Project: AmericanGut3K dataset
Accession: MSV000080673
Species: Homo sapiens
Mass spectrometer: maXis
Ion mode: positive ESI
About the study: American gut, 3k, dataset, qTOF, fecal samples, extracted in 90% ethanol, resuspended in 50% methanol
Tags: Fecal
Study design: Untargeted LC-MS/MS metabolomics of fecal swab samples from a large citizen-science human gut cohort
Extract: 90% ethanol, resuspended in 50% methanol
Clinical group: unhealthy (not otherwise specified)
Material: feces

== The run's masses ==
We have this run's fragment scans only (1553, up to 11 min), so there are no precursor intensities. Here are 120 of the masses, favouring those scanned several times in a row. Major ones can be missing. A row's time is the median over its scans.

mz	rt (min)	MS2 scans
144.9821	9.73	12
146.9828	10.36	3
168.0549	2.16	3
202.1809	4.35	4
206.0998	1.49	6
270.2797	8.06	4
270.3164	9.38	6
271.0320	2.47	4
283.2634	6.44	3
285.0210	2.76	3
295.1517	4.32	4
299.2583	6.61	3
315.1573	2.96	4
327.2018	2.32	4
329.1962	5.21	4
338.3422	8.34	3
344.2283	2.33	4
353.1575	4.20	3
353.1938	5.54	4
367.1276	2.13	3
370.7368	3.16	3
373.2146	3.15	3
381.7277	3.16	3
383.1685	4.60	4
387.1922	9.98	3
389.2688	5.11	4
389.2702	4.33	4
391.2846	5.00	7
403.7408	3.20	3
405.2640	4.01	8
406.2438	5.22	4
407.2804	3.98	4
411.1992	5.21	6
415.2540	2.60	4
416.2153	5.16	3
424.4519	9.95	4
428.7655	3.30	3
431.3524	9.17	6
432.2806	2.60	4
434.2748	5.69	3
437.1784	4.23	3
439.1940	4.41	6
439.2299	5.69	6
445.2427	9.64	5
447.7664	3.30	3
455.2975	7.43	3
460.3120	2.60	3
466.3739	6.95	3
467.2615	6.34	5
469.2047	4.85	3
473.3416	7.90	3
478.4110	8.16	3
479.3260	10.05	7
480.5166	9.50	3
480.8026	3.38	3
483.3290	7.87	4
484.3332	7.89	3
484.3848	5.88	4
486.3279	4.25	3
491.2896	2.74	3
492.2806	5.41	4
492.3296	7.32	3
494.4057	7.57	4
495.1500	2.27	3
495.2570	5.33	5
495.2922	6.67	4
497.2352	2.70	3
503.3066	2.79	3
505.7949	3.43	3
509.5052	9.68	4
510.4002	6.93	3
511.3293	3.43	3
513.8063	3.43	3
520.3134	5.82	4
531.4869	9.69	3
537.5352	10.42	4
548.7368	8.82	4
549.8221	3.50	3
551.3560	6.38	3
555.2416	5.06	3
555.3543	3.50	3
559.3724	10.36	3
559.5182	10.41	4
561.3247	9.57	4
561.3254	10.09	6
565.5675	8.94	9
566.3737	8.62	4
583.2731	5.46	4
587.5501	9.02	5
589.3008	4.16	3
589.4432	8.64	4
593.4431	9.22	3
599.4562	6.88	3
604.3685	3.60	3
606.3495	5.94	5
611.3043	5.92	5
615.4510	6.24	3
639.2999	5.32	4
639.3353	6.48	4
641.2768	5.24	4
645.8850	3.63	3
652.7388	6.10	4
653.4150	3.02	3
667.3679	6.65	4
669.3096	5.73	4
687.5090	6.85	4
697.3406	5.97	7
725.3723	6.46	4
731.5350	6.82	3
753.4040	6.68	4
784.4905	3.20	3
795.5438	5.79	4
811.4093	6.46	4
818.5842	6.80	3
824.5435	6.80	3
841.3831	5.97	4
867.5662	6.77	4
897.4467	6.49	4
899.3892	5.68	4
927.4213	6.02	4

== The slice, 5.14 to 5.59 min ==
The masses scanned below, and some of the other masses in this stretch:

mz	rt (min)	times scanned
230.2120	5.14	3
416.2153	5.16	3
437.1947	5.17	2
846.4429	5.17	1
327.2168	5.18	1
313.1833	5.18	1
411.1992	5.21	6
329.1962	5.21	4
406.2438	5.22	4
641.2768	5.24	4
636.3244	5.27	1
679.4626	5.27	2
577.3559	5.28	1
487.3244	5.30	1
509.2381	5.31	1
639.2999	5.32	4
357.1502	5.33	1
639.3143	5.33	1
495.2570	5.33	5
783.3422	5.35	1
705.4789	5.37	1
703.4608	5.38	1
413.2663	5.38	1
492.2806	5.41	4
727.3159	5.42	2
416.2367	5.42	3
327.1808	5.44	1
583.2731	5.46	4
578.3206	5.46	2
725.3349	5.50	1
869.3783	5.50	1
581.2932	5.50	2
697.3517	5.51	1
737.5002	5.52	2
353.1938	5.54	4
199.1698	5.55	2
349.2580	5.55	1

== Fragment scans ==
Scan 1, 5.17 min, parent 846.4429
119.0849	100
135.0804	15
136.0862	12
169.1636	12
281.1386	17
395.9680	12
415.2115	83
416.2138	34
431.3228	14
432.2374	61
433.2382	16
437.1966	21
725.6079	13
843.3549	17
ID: Tentative composition C48H64NO12+. This ion alone may not settle the call.
Peak formulas, by exact mass: m/z 119.0849 C9H11+; m/z 135.0804 C9H11O+; m/z 281.1386 C15H21O5+; m/z 415.2115 C24H31O6+; m/z 432.2374 C24H34NO6+; m/z 437.1966 C26H29O6+

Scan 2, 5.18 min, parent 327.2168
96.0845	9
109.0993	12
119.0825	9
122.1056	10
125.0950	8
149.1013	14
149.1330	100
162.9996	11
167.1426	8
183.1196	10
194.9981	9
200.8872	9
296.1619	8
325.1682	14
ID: Tentative composition C18H31O5+.
Peak formulas, by exact mass: m/z 125.0950 C8H13O+; m/z 149.1330 C11H17+; m/z 167.1426 C11H19O+

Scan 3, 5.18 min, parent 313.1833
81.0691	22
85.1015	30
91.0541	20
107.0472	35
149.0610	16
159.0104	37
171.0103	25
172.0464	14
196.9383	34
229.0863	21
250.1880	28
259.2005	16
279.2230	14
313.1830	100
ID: Tentative composition C17H29O3S+. A better scan would help confirm this.

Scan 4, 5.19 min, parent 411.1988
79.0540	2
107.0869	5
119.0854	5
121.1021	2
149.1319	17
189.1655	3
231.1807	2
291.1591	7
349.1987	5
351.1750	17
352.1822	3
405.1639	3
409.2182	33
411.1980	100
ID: Tentative composition C19H32NaO8+. A better scan would help confirm this.
Peak formulas, by exact mass: m/z 79.0540 C6H7+; m/z 119.0854 C9H11+; m/z 149.1319 C11H17+; m/z 291.1591 C17H23O4+; m/z 349.1987 C18H30NaO5+ loss of CH2O3; m/z 351.1750 C17H28NaO6+ loss of C2H4O2; m/z 411.1980 C19H32NaO8+ precursor

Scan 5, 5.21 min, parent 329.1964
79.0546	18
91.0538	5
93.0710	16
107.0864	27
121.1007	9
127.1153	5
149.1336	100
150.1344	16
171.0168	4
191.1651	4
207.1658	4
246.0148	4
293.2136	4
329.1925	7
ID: The ion is C17H29O6+. A better scan would help confirm this.

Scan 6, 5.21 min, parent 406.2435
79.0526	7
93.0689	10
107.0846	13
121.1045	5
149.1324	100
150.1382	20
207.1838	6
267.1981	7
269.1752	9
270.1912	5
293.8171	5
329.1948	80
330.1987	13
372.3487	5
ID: Tentative composition C19H36NO8+. A better scan would help confirm this.
Peak formulas, by exact mass: m/z 93.0689 C7H9+; m/z 107.0846 C8H11+; m/z 149.1324 C11H17+; m/z 269.1752 C15H25O4+; m/z 329.1948 C17H29O6+ loss of C2H7NO2

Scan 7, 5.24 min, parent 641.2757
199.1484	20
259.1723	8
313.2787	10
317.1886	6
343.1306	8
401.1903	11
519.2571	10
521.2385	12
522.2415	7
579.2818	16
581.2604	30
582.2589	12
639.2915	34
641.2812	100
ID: Not annotated.

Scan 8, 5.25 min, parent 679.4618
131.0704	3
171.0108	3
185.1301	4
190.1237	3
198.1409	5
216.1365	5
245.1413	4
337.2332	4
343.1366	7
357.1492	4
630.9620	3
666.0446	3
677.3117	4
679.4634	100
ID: Tentative composition C33H68NaO12+. This ion alone may not settle the call.

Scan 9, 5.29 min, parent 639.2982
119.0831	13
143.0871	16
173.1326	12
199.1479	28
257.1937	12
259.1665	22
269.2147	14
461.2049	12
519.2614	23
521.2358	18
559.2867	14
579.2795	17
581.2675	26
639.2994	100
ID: Tentative composition C30H48NaO13+. A better scan would help confirm this.

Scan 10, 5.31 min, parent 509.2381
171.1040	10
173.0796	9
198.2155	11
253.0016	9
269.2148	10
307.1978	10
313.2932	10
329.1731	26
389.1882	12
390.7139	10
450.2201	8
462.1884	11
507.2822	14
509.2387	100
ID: Precursor loses C6H12O6 to 329.1731.

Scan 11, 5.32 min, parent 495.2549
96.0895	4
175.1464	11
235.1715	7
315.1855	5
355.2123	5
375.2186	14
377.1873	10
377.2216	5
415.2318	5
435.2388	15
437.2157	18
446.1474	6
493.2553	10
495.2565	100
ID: Unassigned.

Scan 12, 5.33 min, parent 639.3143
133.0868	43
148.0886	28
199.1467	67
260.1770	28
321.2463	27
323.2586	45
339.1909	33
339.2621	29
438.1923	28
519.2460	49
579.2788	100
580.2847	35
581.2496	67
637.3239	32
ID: Unassigned.

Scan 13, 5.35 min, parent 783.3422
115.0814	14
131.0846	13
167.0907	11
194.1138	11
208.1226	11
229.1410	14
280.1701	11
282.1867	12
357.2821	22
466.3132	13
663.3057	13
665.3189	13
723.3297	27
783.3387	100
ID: Tentative composition C36H56NaO17+. A better scan would help confirm this.

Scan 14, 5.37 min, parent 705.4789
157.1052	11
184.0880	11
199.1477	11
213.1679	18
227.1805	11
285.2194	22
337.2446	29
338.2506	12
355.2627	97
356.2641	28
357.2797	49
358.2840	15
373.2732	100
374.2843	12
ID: No annotation.

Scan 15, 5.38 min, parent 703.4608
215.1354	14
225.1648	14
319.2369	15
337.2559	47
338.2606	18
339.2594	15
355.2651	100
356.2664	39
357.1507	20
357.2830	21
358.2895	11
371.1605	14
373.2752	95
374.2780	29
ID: No annotation.

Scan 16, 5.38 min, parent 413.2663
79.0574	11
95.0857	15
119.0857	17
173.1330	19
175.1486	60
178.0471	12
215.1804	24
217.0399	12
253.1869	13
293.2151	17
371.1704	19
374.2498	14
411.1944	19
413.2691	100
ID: Small ions: 173.1330 C13H17+, 119.0857 C9H11+, 95.0857 C7H11+.

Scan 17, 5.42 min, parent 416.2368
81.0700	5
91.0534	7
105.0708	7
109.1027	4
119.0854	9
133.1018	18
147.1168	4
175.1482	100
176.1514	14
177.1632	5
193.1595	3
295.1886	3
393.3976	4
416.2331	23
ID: [M+H]+ of C23H33N3O2S; best candidate, uncertain: Cc1cc(C(C)(C)C)cc(C)c1CN1CCN(c2ccc(S(N)(=O)=O)cc2)CC1.
Peak formulas, by exact mass: m/z 81.0700 C6H9+; m/z 91.0534 C7H7+; m/z 119.0854 C9H11+; m/z 175.1482 C13H19+; m/z 177.1632 C13H21+; m/z 416.2331 C23H34N3O2S+ precursor
Candidates for C23H33N3O2S [M+H]+, with the chance of each: Cc1cc(C(C)(C)C)cc(C)c1CN1CCN(c2ccc(S(N)(=O)=O)cc2)CC1: 0.51; something else: 0.49

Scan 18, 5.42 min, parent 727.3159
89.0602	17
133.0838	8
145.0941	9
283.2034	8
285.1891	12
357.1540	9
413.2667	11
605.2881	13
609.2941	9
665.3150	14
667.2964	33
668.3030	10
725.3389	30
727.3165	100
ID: Precursor loses C2H4O2 to 667.2964. Small ions: 89.0602 C4H9O2+.

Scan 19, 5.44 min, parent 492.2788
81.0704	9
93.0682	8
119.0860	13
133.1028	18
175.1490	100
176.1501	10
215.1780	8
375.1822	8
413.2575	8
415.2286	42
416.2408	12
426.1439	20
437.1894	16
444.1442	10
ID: The ion is C23H42NO10+. A better scan would help confirm this.

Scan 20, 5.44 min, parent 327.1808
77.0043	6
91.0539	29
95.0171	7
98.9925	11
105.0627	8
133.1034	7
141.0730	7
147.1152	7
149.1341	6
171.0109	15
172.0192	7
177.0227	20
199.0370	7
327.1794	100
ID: Small ions: 91.0539 C7H7+.

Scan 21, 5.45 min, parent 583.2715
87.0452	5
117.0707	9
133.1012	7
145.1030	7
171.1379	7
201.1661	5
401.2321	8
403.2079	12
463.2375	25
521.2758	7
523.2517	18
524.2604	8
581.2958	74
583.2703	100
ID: Tentative composition C27H44NaO12+. A better scan would help confirm this.

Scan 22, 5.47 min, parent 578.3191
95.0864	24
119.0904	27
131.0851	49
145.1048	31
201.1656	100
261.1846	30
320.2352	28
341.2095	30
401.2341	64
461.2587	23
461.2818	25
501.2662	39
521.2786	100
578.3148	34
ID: Tentative composition C27H48NO12+. A better scan would help confirm this.

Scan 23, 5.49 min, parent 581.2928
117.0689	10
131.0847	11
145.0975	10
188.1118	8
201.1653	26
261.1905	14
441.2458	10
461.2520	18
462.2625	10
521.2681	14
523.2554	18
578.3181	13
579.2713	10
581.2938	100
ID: Tentative composition C30H45O11+. A better scan would help confirm this.

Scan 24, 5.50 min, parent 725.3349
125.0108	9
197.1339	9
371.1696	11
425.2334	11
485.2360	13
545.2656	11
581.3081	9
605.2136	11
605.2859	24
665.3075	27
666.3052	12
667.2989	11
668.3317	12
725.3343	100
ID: Tentative composition C34H54NaO15+. A better scan would help confirm this.

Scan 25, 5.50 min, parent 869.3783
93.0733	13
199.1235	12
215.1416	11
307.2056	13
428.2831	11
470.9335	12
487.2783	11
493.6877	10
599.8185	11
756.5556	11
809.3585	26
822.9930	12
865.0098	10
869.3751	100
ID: Tentative composition C40H62NaO19+. A better scan would help confirm this.

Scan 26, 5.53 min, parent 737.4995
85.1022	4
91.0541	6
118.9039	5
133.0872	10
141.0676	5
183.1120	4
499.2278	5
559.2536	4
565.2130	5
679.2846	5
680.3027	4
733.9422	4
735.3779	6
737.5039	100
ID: Tentative composition C36H74NaO13+. This ion alone may not settle the call.

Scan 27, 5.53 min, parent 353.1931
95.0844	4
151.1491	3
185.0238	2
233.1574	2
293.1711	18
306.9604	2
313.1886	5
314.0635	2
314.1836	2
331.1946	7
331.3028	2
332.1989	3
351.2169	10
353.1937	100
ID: Tentative composition C17H30NaO6+.

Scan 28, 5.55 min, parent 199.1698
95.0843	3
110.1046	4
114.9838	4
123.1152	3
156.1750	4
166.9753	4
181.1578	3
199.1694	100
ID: Ion C12H23O2+, likely [M+H]+ of C12H22O2; structure open.

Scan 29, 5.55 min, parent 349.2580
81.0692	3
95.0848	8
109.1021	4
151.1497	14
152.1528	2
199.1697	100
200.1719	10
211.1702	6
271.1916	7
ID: Formula candidates: C18H37O6+, score 0.54. Top candidate: [M+H]+ of C18H36O6. Under C18H37O6+: assigned ions: 271.1916 C15H27O4+, 199.1697 C12H23O2+, 95.0848 C7H11+.

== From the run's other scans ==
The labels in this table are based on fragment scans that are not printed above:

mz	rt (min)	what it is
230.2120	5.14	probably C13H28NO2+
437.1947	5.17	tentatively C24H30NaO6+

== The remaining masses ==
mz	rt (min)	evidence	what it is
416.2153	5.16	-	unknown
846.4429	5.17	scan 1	tentatively C48H64NO12+
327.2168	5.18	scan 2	tentatively C18H31O5+
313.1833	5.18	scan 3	tentatively C17H29O3S+
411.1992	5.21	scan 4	tentatively C19H32NaO8+
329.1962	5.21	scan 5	probably C17H29O6+
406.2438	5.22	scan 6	tentatively C19H36NO8+
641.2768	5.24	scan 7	unknown
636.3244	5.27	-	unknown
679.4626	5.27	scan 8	tentatively C33H68NaO12+
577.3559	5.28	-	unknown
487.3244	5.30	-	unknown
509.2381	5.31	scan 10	unknown
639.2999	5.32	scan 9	tentatively C30H48NaO13+
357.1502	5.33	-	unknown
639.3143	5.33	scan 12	unknown
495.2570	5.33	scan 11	unknown
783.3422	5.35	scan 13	tentatively C36H56NaO17+
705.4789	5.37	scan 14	unknown
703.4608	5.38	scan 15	unknown
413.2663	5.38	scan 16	unknown
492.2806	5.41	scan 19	probably C23H42NO10+
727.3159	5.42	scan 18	unknown
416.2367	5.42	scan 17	tentatively Cc1cc(C(C)(C)C)cc(C)c1CN1CCN(c2ccc(S(N)(=O)=O)cc2)CC1, C23H33N3O2S [M+H]+
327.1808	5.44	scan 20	unknown
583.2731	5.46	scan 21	tentatively C27H44NaO12+
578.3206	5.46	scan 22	tentatively C27H48NO12+
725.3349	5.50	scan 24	tentatively C34H54NaO15+
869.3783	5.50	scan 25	tentatively C40H62NaO19+
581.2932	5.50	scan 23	tentatively C30H45O11+
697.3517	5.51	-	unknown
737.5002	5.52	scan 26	tentatively C36H74NaO13+
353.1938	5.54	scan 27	tentatively C17H30NaO6+
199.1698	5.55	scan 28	probably C12H22O2 [M+H]+
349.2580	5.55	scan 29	unknown